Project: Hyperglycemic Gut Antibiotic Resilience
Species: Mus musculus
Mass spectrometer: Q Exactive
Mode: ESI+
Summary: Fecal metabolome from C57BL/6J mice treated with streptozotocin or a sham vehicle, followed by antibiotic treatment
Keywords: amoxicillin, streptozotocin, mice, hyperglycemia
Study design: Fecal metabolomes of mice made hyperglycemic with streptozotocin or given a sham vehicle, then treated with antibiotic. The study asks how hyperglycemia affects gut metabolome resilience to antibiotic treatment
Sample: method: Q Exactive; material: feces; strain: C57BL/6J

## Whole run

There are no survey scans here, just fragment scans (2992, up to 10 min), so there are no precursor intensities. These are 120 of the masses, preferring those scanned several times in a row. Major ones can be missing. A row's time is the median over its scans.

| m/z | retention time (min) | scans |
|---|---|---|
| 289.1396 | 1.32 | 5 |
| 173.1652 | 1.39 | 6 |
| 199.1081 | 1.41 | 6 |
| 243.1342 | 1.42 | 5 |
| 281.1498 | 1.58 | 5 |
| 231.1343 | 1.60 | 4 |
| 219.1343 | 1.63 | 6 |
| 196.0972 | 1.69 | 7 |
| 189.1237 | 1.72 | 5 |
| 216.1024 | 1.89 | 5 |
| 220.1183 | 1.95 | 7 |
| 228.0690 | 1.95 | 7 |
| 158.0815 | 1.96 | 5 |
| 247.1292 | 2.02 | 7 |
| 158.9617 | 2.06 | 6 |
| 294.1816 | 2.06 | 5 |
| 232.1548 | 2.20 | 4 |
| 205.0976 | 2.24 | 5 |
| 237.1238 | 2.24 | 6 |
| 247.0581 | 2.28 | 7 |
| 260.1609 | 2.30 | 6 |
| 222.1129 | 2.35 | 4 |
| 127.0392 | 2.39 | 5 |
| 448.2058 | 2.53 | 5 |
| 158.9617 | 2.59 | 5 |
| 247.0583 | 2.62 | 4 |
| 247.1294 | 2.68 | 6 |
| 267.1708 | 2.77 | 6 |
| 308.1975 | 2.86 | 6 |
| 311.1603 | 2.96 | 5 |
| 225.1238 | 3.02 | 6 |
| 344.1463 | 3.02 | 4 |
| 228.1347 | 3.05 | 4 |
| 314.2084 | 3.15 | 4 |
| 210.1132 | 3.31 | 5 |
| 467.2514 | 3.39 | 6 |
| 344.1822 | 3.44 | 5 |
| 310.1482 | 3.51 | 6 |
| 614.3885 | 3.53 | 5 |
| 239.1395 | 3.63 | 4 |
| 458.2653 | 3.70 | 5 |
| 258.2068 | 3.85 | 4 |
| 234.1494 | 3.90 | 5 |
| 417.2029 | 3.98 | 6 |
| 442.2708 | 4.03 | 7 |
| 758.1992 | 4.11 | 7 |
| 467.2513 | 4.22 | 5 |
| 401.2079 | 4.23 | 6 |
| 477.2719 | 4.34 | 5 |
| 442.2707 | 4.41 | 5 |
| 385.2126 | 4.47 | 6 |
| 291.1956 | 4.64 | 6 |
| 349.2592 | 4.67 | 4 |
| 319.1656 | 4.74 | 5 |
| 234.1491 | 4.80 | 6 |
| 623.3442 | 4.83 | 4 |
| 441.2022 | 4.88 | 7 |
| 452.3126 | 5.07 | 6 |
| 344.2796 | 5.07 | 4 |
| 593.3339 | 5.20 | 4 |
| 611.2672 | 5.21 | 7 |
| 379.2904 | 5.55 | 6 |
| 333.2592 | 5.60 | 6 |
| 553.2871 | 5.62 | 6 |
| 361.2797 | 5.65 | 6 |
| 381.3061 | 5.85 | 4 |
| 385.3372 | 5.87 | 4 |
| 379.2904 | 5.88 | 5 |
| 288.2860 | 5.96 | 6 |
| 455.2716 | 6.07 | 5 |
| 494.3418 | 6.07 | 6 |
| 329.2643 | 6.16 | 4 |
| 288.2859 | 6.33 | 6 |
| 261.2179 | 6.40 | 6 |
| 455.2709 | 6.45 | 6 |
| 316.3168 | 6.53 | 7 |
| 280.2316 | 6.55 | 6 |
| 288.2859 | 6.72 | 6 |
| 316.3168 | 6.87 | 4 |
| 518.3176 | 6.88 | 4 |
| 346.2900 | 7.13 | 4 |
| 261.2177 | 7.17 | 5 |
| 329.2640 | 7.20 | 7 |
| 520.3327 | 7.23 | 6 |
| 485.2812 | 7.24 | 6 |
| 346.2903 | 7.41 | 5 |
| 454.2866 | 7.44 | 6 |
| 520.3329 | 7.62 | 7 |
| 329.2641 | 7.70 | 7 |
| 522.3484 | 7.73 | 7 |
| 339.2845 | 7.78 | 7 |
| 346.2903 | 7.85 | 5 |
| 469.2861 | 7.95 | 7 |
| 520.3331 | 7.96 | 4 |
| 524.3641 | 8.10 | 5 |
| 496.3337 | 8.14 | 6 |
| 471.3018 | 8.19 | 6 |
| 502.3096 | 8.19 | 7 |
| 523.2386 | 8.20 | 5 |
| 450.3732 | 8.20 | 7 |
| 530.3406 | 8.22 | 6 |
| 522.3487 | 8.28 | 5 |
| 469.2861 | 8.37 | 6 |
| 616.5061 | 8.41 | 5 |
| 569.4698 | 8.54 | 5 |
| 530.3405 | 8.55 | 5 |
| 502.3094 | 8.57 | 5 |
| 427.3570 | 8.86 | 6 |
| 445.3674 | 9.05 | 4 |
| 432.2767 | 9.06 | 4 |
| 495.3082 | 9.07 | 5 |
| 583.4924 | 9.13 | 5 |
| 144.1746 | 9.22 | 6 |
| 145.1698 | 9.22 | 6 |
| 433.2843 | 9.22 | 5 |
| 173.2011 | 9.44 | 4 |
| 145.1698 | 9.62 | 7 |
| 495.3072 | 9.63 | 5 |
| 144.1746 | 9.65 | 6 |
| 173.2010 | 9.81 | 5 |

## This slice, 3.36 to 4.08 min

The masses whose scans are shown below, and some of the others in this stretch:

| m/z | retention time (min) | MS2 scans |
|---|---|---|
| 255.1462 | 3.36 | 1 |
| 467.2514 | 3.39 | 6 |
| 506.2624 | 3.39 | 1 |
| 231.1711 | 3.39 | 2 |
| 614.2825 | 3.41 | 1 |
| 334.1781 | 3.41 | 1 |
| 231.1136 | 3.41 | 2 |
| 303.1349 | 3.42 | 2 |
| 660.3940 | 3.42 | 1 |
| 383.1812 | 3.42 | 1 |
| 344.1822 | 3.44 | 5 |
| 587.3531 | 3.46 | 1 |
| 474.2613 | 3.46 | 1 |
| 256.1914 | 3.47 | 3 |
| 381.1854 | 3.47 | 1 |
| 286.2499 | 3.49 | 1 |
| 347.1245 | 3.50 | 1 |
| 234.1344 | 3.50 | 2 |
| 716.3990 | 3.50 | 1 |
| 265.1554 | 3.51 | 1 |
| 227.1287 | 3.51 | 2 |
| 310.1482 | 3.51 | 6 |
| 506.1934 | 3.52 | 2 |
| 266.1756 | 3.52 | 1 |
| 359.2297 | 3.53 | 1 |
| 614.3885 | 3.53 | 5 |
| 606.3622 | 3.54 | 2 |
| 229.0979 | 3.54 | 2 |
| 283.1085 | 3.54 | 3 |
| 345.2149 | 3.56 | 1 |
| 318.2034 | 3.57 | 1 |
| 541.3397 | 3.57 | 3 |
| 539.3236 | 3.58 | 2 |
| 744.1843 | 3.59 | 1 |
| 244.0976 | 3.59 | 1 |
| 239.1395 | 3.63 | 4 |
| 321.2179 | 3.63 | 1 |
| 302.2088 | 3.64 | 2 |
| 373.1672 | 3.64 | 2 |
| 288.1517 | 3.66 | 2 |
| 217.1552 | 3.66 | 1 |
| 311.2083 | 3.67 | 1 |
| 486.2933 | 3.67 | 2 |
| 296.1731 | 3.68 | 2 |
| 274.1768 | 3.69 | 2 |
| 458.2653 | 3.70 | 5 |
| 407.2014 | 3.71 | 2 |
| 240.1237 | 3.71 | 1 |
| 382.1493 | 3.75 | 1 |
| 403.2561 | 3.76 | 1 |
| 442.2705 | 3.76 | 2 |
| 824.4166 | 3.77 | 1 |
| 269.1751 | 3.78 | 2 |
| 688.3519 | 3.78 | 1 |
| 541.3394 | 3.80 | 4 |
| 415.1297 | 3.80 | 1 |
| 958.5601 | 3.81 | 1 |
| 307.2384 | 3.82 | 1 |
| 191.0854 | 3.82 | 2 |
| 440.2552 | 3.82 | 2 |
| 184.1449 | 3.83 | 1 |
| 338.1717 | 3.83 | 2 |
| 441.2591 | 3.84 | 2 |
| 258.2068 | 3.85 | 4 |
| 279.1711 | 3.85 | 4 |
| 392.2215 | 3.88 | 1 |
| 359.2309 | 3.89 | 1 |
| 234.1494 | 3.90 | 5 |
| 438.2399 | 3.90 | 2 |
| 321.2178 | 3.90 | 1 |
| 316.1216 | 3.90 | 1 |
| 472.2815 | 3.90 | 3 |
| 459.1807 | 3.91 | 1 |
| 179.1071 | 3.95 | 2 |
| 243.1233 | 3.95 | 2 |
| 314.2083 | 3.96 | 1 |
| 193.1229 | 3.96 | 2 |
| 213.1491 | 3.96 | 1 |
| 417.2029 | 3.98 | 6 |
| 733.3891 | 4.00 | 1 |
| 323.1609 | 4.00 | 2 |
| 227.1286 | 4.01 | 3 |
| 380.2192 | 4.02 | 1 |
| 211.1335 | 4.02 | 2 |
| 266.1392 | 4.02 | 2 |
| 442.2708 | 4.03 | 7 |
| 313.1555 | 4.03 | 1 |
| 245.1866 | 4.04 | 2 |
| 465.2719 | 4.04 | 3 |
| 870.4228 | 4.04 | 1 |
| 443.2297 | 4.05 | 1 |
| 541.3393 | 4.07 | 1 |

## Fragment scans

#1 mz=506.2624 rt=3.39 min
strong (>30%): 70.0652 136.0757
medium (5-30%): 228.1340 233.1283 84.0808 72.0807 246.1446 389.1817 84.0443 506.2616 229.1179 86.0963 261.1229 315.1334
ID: C24H36N5O7+; most likely C24H35N5O7 as [M+H]+. No structure assigned. Class: Polypeptides.
Ranked candidates for C24H35N5O7 [M+H]+:
CC(C)C(NC(=O)C(CCC(N)=O)NC(=O)C(Cc1ccc(O)cc1)NC(=O)C1CCCN1)C(=O)O (in silico): 22%
other: 78%
Assigned peaks:
506.2616: precursor
389.1817: C19H25N4O5+
315.1334: C17H19N2O4+
261.1229: C14H17N2O3+
246.1446: C10H20N3O4+
233.1283: C13H17N2O2+
229.1179: C10H17N2O4+
228.1340: C10H18N3O3+
136.0757: C8H10NO+
86.0963: C5H12N+
84.0808: C5H10N+
84.0443: C4H6NO+
72.0807: C4H10N+
70.0652: C4H8N+

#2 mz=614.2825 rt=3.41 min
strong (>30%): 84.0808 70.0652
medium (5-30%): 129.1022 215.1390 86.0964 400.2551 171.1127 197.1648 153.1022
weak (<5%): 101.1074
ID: By mass alone: 153.1022 C8H13N2O+, 129.1022 C6H13N2O+, 86.0964 C5H12N+, 84.0808 C5H10N+, 70.0652 C4H8N+.

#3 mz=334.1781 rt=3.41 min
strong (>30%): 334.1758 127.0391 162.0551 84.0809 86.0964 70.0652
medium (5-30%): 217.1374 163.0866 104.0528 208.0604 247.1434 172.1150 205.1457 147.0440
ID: Ion formula probably C17H24N3O4+. This scan alone may not settle the call.
Assigned peaks:
334.1758: precursor
247.1434: C14H19N2O2+ (loss of C3H5NO2)
208.0604: C10H10NO4+
205.1457: C13H19NO+•
163.0866: C9H11N2O+
162.0551: C9H8NO2+
147.0440: C9H7O2+
127.0391: C6H7O3+
86.0964: C5H12N+
84.0809: C5H10N+
70.0652: C4H8N+

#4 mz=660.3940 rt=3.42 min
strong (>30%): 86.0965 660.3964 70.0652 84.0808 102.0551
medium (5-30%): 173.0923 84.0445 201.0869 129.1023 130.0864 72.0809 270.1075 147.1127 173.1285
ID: Ion formula probably C29H54N7O10+.
Assigned peaks:
660.3964: precursor
270.1075: C11H16N3O5+
201.0869: C8H13N2O4+
173.1285: C8H17N2O2+
173.0923: C7H13N2O3+
147.1127: C6H15N2O2+
130.0864: C6H12NO2+
129.1023: C6H13N2O+
102.0551: C4H8NO2+
86.0965: C5H12N+
84.0808: C5H10N+
84.0445: C4H6NO+
72.0809: C4H10N+
70.0652: C4H8N+

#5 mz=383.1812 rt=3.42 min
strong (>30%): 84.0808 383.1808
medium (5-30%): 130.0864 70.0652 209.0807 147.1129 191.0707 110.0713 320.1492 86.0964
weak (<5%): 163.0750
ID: C18H27N2O7+; most likely C18H26N2O7 as [M+H]+. No structure assigned. Class: Carboxylic acids and derivatives.
Assigned peaks:
383.1808: precursor
320.1492: C17H22NO5+ (loss of CH5NO2)
209.0807: C11H13O4+
191.0707: C11H11O3+
163.0750: C10H11O2+
147.1129: C6H15N2O2+
130.0864: C6H12NO2+
86.0964: C5H12N+
84.0808: C5H10N+
70.0652: C4H8N+

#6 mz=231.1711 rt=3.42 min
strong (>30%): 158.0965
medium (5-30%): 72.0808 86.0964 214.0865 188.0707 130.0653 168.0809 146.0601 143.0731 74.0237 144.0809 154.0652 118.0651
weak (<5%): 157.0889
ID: C11H23N2O3+; most likely C11H22N2O3 as [M+H]+. No structure assigned. Much of the strong signal is not assigned to this ion.

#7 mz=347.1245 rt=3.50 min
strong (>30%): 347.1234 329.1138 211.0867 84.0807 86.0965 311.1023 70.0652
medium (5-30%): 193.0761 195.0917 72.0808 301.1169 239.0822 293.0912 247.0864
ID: C17H19N2O6+; most likely C17H18N2O6 as [M+H]+. No structure assigned.
Ranked candidates for C17H18N2O6 [M+H]+:
O=C(O)c1cc2c([nH]c3ccccc32)c(C(O)CC(O)C(O)CO)n1 (in silico): 18%
other: 82%
Assigned peaks:
347.1234: precursor
329.1138: C17H17N2O5+ (loss of H2O)
311.1023: C17H15N2O4+ (loss of 2 H2O)
301.1169: C16H17N2O4+ (loss of CH2O2)
293.0912: C17H13N2O3+ (loss of 3 H2O)
247.0864: C16H11N2O+
239.0822: C14H11N2O2+
211.0867: C13H11N2O+
195.0917: C13H11N2+
193.0761: C13H9N2+
86.0965: C5H12N+
84.0807: C5H10N+
72.0808: C4H10N+
70.0652: C4H8N+

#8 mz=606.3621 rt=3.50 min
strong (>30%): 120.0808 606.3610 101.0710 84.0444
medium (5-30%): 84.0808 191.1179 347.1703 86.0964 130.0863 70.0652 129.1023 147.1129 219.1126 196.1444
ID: C29H48N7O7+; most likely C29H47N7O7 as [M+H]+. No structure assigned. Class: Polypeptides.
Ranked candidates for C29H47N7O7 [M+H]+:
CCC(C)C(NC(=O)C(CCC(N)=O)NC(=O)C(Cc1ccccc1)NC(=O)C(C)N)C(=O)NC(CCCCN)C(=O)O (in silico): 12%
other: 88%
Assigned peaks:
606.3610: precursor
347.1703: C17H23N4O4+
219.1126: C12H15N2O2+
196.1444: C10H18N3O+
191.1179: C11H15N2O+
147.1129: C6H15N2O2+
130.0863: C6H12NO2+
129.1023: C6H13N2O+
120.0808: C8H10N+
101.0710: C4H9N2O+
86.0964: C5H12N+
84.0808: C5H10N+
84.0444: C4H6NO+
70.0652: C4H8N+

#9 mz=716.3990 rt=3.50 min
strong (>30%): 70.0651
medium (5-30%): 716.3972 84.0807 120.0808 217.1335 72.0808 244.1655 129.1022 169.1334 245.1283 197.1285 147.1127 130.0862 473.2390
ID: C35H54N7O9+; most likely C35H53N7O9 as [M+H]+. No structure assigned. Class: Carboxylic acids and derivatives.
Ranked candidates for C35H53N7O9 [M+H]+:
CC(C)C(N)C(=O)N1CCCC1C(=O)NC(Cc1ccccc1)C(=O)NC(CCC(=O)O)C(=O)N1CCCC1C(=O)NC(CCCCN)C(=O)O (in silico): 20%
other: 80%
Assigned peaks:
716.3972: precursor
473.2390: C24H33N4O6+
245.1283: C14H17N2O2+
244.1655: C11H22N3O3+
217.1335: C13H17N2O+
197.1285: C10H17N2O2+
169.1334: C9H17N2O+
147.1127: C6H15N2O2+
130.0862: C6H12NO2+
129.1022: C6H13N2O+
120.0808: C8H10N+
84.0807: C5H10N+
72.0808: C4H10N+
70.0651: C4H8N+

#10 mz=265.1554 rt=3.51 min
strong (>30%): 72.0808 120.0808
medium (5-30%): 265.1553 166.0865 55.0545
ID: Neutral formula C14H20N2O3 ([M+H]+); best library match Valylphenylalanine, SMILES CC(C)C(N)C(=O)NC(Cc1ccccc1)C(=O)O. (Organic acids and derivatives / Carboxylic acids and derivatives).
Assigned peaks:
265.1553: precursor
166.0865: C9H12NO2+ (piece *NC(Cc1ccccc1)C(=O)O)
120.0808: C8H10N+ phenylalanine immonium
72.0808: C4H10N+ valine immonium
55.0545: C4H7+

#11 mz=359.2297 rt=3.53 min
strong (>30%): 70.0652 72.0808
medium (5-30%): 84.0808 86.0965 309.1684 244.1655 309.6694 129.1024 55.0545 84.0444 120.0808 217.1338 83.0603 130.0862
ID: C16H31N4O5+; most likely C16H30N4O5 as [M+H]+. No structure assigned.
Assigned peaks:
309.1684: C15H23N3O4+•
244.1655: C11H22N3O3+
217.1338: C13H17N2O+
130.0862: C6H12NO2+
129.1024: C6H13N2O+
120.0808: C8H10N+
86.0965: C5H12N+
84.0808: C5H10N+
84.0444: C4H6NO+
83.0603: C4H7N2+
72.0808: C4H10N+
70.0652: C4H8N+
55.0545: C4H7+

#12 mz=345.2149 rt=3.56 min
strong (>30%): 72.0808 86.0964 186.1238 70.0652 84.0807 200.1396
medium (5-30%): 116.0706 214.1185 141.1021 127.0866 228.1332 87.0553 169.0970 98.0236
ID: C15H29N4O5+; most likely C15H28N4O5 as [M+H]+. No structure assigned.
Ranked candidates for C15H28N4O5 [M+H]+:
Asn-Val-Ile, CCC(C)C(NC(=O)C(NC(=O)C(N)CC(N)=O)C(C)C)C(=O)O: 11%
Asn-Val-Leu, CC(C)CC(NC(=O)C(NC(=O)C(N)CC(N)=O)C(C)C)C(=O)O: 5%
other: 84%
Assigned peaks:
228.1332: C10H18N3O3+
214.1185: C9H16N3O3+
200.1396: C9H18N3O2+
186.1238: C8H16N3O2+
169.0970: C8H13N2O2+
141.1021: C7H13N2O+
127.0866: C6H11N2O+
116.0706: C5H10NO2+
98.0236: C4H4NO2+
87.0553: C3H7N2O+
86.0964: C5H12N+
84.0807: C5H10N+
72.0808: C4H10N+
70.0652: C4H8N+

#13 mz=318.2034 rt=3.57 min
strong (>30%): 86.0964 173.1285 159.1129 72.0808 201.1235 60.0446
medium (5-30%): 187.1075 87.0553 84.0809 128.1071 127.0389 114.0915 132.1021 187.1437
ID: C14H28N3O5+; most likely C14H27N3O5 as [M+H]+. No structure assigned. Class: Carboxylic acids and derivatives.
Ranked candidates for C14H27N3O5 [M+H]+:
Ser-Val-Ile, CCC(C)C(NC(=O)C(NC(=O)C(N)CO)C(C)C)C(=O)O: 20%
Ser-Val-Leu, CC(C)CC(NC(=O)C(NC(=O)C(N)CO)C(C)C)C(=O)O: 15%
Ser-Leu-Val, CC(C)CC(NC(=O)C(N)CO)C(=O)NC(C(=O)O)C(C)C: 7%
other: 58%
Assigned peaks:
201.1235: C9H17N2O3+
187.1437: C9H19N2O2+
187.1075: C8H15N2O3+
173.1285: C8H17N2O2+
159.1129: C7H15N2O2+
132.1021: C6H14NO2+
128.1071: C7H14NO+
127.0389: C6H7O3+
114.0915: C6H12NO+
87.0553: C3H7N2O+
86.0964: C5H12N+
84.0809: C5H10N+
72.0808: C4H10N+
60.0446: C2H6NO+

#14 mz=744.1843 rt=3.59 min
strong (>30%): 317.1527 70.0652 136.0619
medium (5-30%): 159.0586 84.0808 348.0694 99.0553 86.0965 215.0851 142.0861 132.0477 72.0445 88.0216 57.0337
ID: Composition C24H40N7O14P2S+; not identified further. Class: Fatty Acyls.
Assigned peaks:
159.0586: C6H11N2OS+
136.0619: C5H6N5+
132.0477: C5H10NOS+
99.0553: C4H7N2O+
88.0216: C3H6NS+
86.0965: C5H12N+
84.0808: C5H10N+
72.0445: C3H6NO+
70.0652: C4H8N+
57.0337: C3H5O+

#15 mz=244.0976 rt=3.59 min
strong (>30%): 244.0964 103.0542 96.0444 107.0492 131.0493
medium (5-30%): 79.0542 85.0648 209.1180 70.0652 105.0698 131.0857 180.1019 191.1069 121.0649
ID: Ion formula probably C14H14NO3+.
Ranked candidates for C14H14NO3 [M]+:
2-(3-hydroxypyridin-1-ium-1-yl)-3-phenylpropanoate, O=C(O)C(Cc1ccccc1)[n+]1cccc(O)c1: 38%
other: 62%
Assigned peaks:
244.0964: precursor
131.0857: C10H11+
131.0493: C9H7O+
121.0649: C8H9O+
107.0492: C7H7O+
105.0698: C8H9+
103.0542: C8H7+
96.0444: C5H6NO+
85.0648: C5H9O+
79.0542: C6H7+
70.0652: C4H8N+

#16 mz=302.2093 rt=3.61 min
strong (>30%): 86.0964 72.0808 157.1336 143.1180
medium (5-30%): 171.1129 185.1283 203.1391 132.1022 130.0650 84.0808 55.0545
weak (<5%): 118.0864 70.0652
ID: C14H28N3O4+; most likely C14H27N3O4 as [M+H]+. No structure assigned.
Ranked candidates for C14H27N3O4 [M+H]+:
Ala-Val-Ile, CCC(C)C(NC(=O)C(NC(=O)C(C)N)C(C)C)C(=O)O: 17%
Ala-Val-Leu, CC(C)CC(NC(=O)C(NC(=O)C(C)N)C(C)C)C(=O)O: 12%
other: 71%
Assigned peaks:
203.1391: C9H19N2O3+ (loss of C5H9NO)
185.1283: C9H17N2O2+
171.1129: C8H15N2O2+
157.1336: C8H17N2O+
143.1180: C7H15N2O+
132.1022: C6H14NO2+
130.0650: C9H8N+
118.0864: C5H12NO2+
86.0964: C5H12N+
84.0808: C5H10N+
72.0808: C4H10N+
70.0652: C4H8N+
55.0545: C4H7+

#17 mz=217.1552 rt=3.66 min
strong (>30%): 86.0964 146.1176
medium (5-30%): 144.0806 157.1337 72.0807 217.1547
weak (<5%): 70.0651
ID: C10H21N2O3+; most likely C10H20N2O3 as [M+H]+. No structure assigned. Class: Carboxylic acids and derivatives.
Assigned peaks:
217.1547: precursor
157.1337: C8H17N2O+ (loss of C2H4O2)
146.1176: C7H16NO2+ (loss of C3H5NO)
86.0964: C5H12N+
72.0807: C4H10N+
70.0651: C4H8N+

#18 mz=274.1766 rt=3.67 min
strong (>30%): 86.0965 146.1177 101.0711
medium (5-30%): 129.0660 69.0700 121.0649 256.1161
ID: C12H24N3O4+; most likely C12H23N3O4 as [M+H]+. No structure assigned. Class: Carboxylic acids and derivatives.
Ranked candidates for C12H23N3O4 [M+H]+:
CCC(C)C(NC(=O)C(C)NC(=O)CN)C(=O)OC (in silico): 16%
other: 84%
Assigned peaks:
146.1177: C7H16NO2+
129.0660: C5H9N2O2+
121.0649: C8H9O+
101.0711: C4H9N2O+
86.0965: C5H12N+
69.0700: C5H9+

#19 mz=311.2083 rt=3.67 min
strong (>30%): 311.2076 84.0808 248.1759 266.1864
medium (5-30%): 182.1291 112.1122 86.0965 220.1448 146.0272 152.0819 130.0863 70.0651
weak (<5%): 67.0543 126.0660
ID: The ion is best explained as C15H27N4O3+.
Assigned peaks:
311.2076: precursor
266.1864: C14H24N3O2+ (loss of CH3NO)
248.1759: C14H22N3O+ (loss of CH5NO2)
220.1448: C12H18N3O+ (loss of C3H9NO2)
182.1291: C9H16N3O+
152.0819: C7H10N3O+
130.0863: C6H12NO2+
126.0660: C5H8N3O+
112.1122: C7H14N+
86.0965: C5H12N+
84.0808: C5H10N+
70.0651: C4H8N+
67.0543: C5H7+

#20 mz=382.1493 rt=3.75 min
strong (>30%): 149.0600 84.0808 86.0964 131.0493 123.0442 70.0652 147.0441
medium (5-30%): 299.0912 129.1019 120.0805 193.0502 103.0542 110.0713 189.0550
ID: Composition C18H24NO8+; not identified further.
Assigned peaks:
299.0912: C17H15O5+
193.0502: C10H9O4+
189.0550: C11H9O3+
149.0600: C9H9O2+
147.0441: C9H7O2+
131.0493: C9H7O+
123.0442: C7H7O2+
103.0542: C8H7+

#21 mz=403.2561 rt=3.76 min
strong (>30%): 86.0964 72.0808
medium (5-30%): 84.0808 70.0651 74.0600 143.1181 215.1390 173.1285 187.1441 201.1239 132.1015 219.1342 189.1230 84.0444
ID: C18H35N4O6+; most likely C18H34N4O6 as [M+H]+. No structure assigned. Class: Polypeptides.
Assigned peaks:
219.1342: C9H19N2O4+
215.1390: C10H19N2O3+
201.1239: C9H17N2O3+
189.1230: C8H17N2O3+
187.1441: C9H19N2O2+
173.1285: C8H17N2O2+
143.1181: C7H15N2O+
132.1015: C6H14NO2+
86.0964: C5H12N+
84.0808: C5H10N+
84.0444: C4H6NO+
74.0600: C3H8NO+
72.0808: C4H10N+
70.0651: C4H8N+

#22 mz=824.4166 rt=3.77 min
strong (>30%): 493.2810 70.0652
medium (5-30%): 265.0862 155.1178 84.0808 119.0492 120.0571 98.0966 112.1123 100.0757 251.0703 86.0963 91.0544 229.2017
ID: By mass alone: 112.1123 C7H14N+, 100.0757 C5H10NO+, 98.0966 C6H12N+, 91.0544 C7H7+, 86.0963 C5H12N+, 84.0808 C5H10N+, 70.0652 C4H8N+.

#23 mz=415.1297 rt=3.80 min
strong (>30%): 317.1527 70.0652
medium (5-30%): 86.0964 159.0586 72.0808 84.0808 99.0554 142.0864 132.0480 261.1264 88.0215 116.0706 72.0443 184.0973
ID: Likely CCC(=O)SCCNC(=O)CCNC(=O)C(O)C(C)(C)COP(=O)(O)O (C14H27N2O8PS, [M+H]+). Class: Carboxylic acids and derivatives.
Ranked candidates for C14H27N2O8PS [M+H]+:
CCC(=O)SCCNC(=O)CCNC(=O)C(O)C(C)(C)COP(=O)(O)O: 76%
other: 24%
Assigned peaks:
317.1527: C14H25N2O4S+ (piece *CC(C)(C)C(O)C(=O)NCCC(=O)NCCSC(=O)CC)
261.1264: C11H21N2O3S+
184.0973: C9H14NO3+
159.0586: C6H11N2OS+
142.0864: C7H12NO2+
132.0480: C5H10NOS+ (piece *NCCSC(=O)CC)
116.0706: C5H10NO2+
99.0554: C4H7N2O+
88.0215: C3H6NS+
86.0964: C5H12N+
84.0808: C5H10N+
72.0808: C4H10N+
72.0443: C3H6NO+
70.0652: C4H8N+

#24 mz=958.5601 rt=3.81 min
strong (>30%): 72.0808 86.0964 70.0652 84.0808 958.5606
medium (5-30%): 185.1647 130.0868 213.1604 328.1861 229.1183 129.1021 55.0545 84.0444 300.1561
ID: C42H76N11O14+; most likely C42H75N11O14 as [M+H]+. No structure assigned. Class: Carboxylic acids and derivatives.
Assigned peaks:
958.5606: precursor
328.1861: C15H26N3O5+
229.1183: C10H17N2O4+
213.1604: C11H21N2O2+
185.1647: C10H21N2O+
130.0868: C6H12NO2+
129.1021: C6H13N2O+
86.0964: C5H12N+
84.0808: C5H10N+
84.0444: C4H6NO+
72.0808: C4H10N+
70.0652: C4H8N+
55.0545: C4H7+

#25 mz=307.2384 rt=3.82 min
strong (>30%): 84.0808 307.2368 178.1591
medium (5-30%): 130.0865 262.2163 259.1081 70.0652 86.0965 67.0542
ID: Composition C18H31N2O2+; not identified further. Class: Carboxylic acids and derivatives.
Assigned peaks:
307.2368: precursor
262.2163: C17H28NO+ (loss of CH3NO)
178.1591: C12H20N+
130.0865: C6H12NO2+
86.0965: C5H12N+
84.0808: C5H10N+
70.0652: C4H8N+
67.0542: C5H7+

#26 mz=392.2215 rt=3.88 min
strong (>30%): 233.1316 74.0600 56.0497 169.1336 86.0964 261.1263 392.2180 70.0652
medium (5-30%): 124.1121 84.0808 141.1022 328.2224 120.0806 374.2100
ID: C17H34N3O5S+; most likely C17H33N3O5S as [M+H]+. No structure assigned. Class: Polypeptides.
Assigned peaks:
392.2180: precursor
374.2100: C17H32N3O4S+ (loss of H2O)
328.2224: C16H30N3O4+ (loss of CH4OS)
261.1263: C11H21N2O3S+
233.1316: C10H21N2O2S+
169.1336: C9H17N2O+
141.1022: C7H13N2O+
124.1121: C8H14N+
120.0806: C8H10N+
86.0964: C5H12N+
84.0808: C5H10N+
74.0600: C3H8NO+
70.0652: C4H8N+
56.0497: C3H6N+

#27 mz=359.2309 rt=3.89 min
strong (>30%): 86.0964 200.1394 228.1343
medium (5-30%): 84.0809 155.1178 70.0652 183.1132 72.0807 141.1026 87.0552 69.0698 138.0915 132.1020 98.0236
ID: C16H31N4O5+; most likely C16H30N4O5 as [M+H]+. No structure assigned. Class: Polypeptides.
Ranked candidates for C16H30N4O5 [M+H]+:
Asn-Ile-Ile, CCC(C)C(NC(=O)C(NC(=O)C(N)CC(N)=O)C(C)CC)C(=O)O: 10%
Asn-Ile-Leu, CCC(C)C(NC(=O)C(N)CC(N)=O)C(=O)NC(CC(C)C)C(=O)O: 4%
Asn-Leu-Ile, CCC(C)C(NC(=O)C(CC(C)C)NC(=O)C(N)CC(N)=O)C(=O)O: 4%
other: 82%
Assigned peaks:
228.1343: C10H18N3O3+
200.1394: C9H18N3O2+
183.1132: C9H15N2O2+
155.1178: C8H15N2O+
141.1026: C7H13N2O+
138.0915: C8H12NO+
132.1020: C6H14NO2+
98.0236: C4H4NO2+
87.0552: C3H7N2O+
86.0964: C5H12N+
84.0809: C5H10N+
72.0807: C4H10N+
70.0652: C4H8N+
69.0698: C5H9+

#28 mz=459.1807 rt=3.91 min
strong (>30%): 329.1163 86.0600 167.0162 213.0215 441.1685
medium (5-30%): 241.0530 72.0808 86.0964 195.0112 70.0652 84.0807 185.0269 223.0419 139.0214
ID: C20H31N2O8S+; most likely C20H30N2O8S as [M+H]+. No structure assigned.
Assigned peaks:
441.1685: C20H29N2O7S+ (loss of H2O)
329.1163: C14H21N2O5S+
241.0530: C11H13O4S+
223.0419: C11H11O3S+
213.0215: C9H9O4S+
195.0112: C9H7O3S+
185.0269: C8H9O3S+
167.0162: C8H7O2S+
139.0214: C7H7OS+
86.0964: C5H12N+
86.0600: C4H8NO+
84.0807: C5H10N+
72.0808: C4H10N+
70.0652: C4H8N+

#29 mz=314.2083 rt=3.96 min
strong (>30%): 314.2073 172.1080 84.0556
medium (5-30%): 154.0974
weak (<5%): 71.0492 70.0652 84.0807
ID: C15H28N3O4+; most likely C15H27N3O4 as [M+H]+. No structure assigned.
Ranked candidates for C15H27N3O4 [M+H]+:
CC(C)=CCCC(C(=O)O)C1CN(CC(O)CCO)C(=N)N1: 45%
CC(C)CC1CC(C(=O)O)C2CN(CC(O)CCO)C(=N)N12 (in silico): 3%
other: 52%
Assigned peaks:
314.2073: precursor
172.1080: C7H14N3O2+
154.0974: C7H12N3O+
84.0807: C5H10N+
84.0556: C3H6N3+
71.0492: C4H7O+
70.0652: C4H8N+

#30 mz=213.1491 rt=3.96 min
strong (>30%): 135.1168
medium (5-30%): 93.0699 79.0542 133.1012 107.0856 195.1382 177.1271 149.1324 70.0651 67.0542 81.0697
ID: Composition C12H21O3+; not identified further.
Assigned peaks:
195.1382: C12H19O2+ (loss of H2O)
177.1271: C12H17O+ (loss of 2 H2O)
149.1324: C11H17+ (loss of CH2O2 + H2O)
135.1168: C10H15+ (loss of C2H6O3)
133.1012: C10H13+
107.0856: C8H11+
93.0699: C7H9+
81.0697: C6H9+
79.0542: C6H7+
67.0542: C5H7+

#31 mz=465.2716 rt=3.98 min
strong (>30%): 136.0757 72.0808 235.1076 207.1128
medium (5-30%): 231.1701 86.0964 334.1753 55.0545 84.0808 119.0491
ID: C23H37N4O6+; most likely C23H36N4O6 as [M+H]+. No structure assigned.
Assigned peaks:
334.1753: C17H24N3O4+
235.1076: C12H15N2O3+
231.1701: C11H23N2O3+
207.1128: C11H15N2O2+
136.0757: C8H10NO+
119.0491: C8H7O+
86.0964: C5H12N+
84.0808: C5H10N+
72.0808: C4H10N+
55.0545: C4H7+

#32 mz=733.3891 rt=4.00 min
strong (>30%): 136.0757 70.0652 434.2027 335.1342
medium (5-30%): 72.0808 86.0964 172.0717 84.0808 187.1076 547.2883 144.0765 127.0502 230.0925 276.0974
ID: Ion formula probably C34H53N8O10+.
Assigned peaks:
276.0974: C13H14N3O4+
230.0925: C12H12N3O2+
187.1076: C8H15N2O3+
172.0717: C6H10N3O3+
144.0765: C5H10N3O2+
136.0757: C8H10NO+
127.0502: C5H7N2O2+
86.0964: C5H12N+
84.0808: C5H10N+
72.0808: C4H10N+
70.0652: C4H8N+

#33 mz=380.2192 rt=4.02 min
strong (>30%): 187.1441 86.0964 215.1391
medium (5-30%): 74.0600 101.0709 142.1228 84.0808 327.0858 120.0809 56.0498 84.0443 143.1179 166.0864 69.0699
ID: C19H30N3O5+; most likely C19H29N3O5 as [M+H]+. No structure assigned. Class: Polypeptides.
Ranked candidates for C19H29N3O5 [M+H]+:
Thr-Ile-Phe, CCC(C)C(NC(=O)C(N)C(C)O)C(=O)NC(Cc1ccccc1)C(=O)O: 44%
Thr-Leu-Phe, CC(C)CC(NC(=O)C(N)C(C)O)C(=O)NC(Cc1ccccc1)C(=O)O: 7%
other: 49%
Assigned peaks:
215.1391: C10H19N2O3+
187.1441: C9H19N2O2+
166.0864: C9H12NO2+
143.1179: C7H15N2O+
142.1228: C8H16NO+
120.0809: C8H10N+
101.0709: C4H9N2O+
86.0964: C5H12N+
84.0808: C5H10N+
84.0443: C4H6NO+
74.0600: C3H8NO+
69.0699: C5H9+
56.0498: C3H6N+

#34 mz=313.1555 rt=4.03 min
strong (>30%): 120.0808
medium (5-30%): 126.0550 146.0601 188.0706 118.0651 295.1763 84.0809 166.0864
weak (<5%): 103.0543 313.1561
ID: [M+H]+ of C18H20N2O3; probably Phe-Phe, NC(Cc1ccccc1)C(=O)NC(Cc1ccccc1)C(=O)O or a near isomer. Class: Carboxylic acids and derivatives.
Assigned peaks:
313.1561: precursor
188.0706: C11H10NO2+
166.0864: C9H12NO2+
146.0601: C9H8NO+
126.0550: C6H8NO2+
120.0808: C8H10N+
118.0651: C8H8N+
103.0543: C8H7+
84.0809: C5H10N+

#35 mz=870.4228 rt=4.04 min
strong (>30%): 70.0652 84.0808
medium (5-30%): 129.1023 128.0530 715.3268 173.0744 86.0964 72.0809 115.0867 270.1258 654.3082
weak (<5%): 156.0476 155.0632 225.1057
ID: By mass alone: 129.1023 C6H13N2O+, 115.0867 C5H11N2O+, 86.0964 C5H12N+, 84.0808 C5H10N+, 72.0809 C4H10N+, 70.0652 C4H8N+.

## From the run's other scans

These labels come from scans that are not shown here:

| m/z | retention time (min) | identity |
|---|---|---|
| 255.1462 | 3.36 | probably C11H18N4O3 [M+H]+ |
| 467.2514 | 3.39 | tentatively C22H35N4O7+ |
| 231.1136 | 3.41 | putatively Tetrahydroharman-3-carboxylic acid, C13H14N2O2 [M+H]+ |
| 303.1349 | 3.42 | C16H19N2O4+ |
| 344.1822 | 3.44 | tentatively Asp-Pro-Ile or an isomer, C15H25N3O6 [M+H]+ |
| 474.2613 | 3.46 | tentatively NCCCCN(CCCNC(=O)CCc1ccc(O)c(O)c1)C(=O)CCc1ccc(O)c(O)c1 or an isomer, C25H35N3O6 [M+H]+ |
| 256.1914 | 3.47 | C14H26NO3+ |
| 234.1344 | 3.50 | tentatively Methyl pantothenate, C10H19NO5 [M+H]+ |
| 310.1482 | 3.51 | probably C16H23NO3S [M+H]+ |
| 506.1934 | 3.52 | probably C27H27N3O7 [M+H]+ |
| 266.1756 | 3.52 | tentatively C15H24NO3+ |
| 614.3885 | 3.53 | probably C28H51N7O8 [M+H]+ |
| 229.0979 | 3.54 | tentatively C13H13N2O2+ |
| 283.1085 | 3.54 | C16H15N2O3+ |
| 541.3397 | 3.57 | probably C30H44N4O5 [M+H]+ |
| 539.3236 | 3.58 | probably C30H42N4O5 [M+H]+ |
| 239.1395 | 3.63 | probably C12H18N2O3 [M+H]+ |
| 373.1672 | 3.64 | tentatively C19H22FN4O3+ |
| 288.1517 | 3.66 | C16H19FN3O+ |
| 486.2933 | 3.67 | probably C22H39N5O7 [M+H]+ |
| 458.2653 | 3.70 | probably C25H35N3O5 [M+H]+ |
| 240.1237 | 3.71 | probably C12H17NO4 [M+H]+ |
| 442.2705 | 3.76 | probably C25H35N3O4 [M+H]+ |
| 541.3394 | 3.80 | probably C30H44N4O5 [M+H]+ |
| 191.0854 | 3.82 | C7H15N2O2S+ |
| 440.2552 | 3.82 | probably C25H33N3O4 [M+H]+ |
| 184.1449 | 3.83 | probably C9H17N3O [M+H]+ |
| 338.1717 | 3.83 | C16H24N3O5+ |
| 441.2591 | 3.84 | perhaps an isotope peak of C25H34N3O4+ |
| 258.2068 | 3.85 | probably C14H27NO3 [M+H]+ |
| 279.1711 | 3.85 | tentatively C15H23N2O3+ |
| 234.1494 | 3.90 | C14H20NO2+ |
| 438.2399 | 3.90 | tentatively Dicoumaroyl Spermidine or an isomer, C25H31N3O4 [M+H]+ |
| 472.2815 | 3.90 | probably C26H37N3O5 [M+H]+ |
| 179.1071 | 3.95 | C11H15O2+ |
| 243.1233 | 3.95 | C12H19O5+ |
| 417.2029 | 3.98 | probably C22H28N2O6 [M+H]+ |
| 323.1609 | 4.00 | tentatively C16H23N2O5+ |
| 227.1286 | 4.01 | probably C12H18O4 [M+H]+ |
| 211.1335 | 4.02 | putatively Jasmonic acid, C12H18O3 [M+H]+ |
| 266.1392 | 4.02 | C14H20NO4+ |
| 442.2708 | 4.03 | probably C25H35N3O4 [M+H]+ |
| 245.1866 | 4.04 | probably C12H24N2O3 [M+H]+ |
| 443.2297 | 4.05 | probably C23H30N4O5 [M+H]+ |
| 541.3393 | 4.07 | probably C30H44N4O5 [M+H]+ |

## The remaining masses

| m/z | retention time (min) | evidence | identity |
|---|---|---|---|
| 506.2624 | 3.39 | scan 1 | probably C24H35N5O7 [M+H]+ |
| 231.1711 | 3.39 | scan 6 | probably C11H22N2O3 [M+H]+ (the spectrum may be mixed) |
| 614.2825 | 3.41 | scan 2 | unknown |
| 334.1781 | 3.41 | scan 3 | tentatively C17H24N3O4+ |
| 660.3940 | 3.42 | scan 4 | tentatively C29H54N7O10+ |
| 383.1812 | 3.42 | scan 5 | probably C18H26N2O7 [M+H]+ |
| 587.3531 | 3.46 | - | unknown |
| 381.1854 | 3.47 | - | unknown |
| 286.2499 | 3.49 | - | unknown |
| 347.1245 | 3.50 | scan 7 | probably C17H18N2O6 [M+H]+ |
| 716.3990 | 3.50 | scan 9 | probably C35H53N7O9 [M+H]+ |
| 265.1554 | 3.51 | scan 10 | putatively Valylphenylalanine, C14H20N2O3 [M+H]+ |
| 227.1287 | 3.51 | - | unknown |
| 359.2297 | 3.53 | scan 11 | probably C16H30N4O5 [M+H]+ |
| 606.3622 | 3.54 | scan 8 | probably C29H47N7O7 [M+H]+ |
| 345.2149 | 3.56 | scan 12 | probably C15H28N4O5 [M+H]+ |
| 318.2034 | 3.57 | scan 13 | probably C14H27N3O5 [M+H]+ |
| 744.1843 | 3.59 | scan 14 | C24H40N7O14P2S+ |
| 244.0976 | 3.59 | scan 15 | tentatively C14H14NO3+ |
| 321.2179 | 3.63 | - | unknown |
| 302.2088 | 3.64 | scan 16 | probably C14H27N3O4 [M+H]+ |
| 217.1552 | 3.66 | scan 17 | probably C10H20N2O3 [M+H]+ |
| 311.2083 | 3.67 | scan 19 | C15H27N4O3+ |
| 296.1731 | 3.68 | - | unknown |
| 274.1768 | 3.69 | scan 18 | probably C12H23N3O4 [M+H]+ |
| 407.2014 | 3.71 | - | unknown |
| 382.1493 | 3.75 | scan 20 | C18H24NO8+ |
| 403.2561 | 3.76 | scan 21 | probably C18H34N4O6 [M+H]+ |
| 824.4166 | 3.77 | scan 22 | unknown |
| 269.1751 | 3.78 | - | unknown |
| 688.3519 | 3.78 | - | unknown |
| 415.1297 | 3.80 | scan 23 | likely CCC(=O)SCCNC(=O)CCNC(=O)C(O)C(C)(C)COP(=O)(O)O, C14H27N2O8PS [M+H]+ |
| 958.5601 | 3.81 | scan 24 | probably C42H75N11O14 [M+H]+ |
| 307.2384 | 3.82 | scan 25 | C18H31N2O2+ |
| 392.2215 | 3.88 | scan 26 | probably C17H33N3O5S [M+H]+ |
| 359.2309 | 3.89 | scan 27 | probably C16H30N4O5 [M+H]+ |
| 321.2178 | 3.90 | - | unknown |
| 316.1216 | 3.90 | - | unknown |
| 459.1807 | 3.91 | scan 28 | probably C20H30N2O8S [M+H]+ |
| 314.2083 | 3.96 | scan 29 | probably C15H27N3O4 [M+H]+ |
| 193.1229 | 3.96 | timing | probably [M+H-H2O]+ of the molecule that gives 211.1335 (putatively Jasmonic acid) |
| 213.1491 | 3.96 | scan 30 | C12H21O3+ |
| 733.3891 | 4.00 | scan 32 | tentatively C34H53N8O10+ |
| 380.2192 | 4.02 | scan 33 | probably C19H29N3O5 [M+H]+ |
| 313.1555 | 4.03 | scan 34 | likely Phe-Phe or an isomer, C18H20N2O3 [M+H]+ |
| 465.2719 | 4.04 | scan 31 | probably C23H36N4O6 [M+H]+ |
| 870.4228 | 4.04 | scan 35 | unknown |

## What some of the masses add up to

- At 4.02 min, 2 masses probably come from one molecule, putatively Jasmonic acid (C12H18O3): 211.1335 [M+H]+ and 193.1229 [M+H-H2O]+.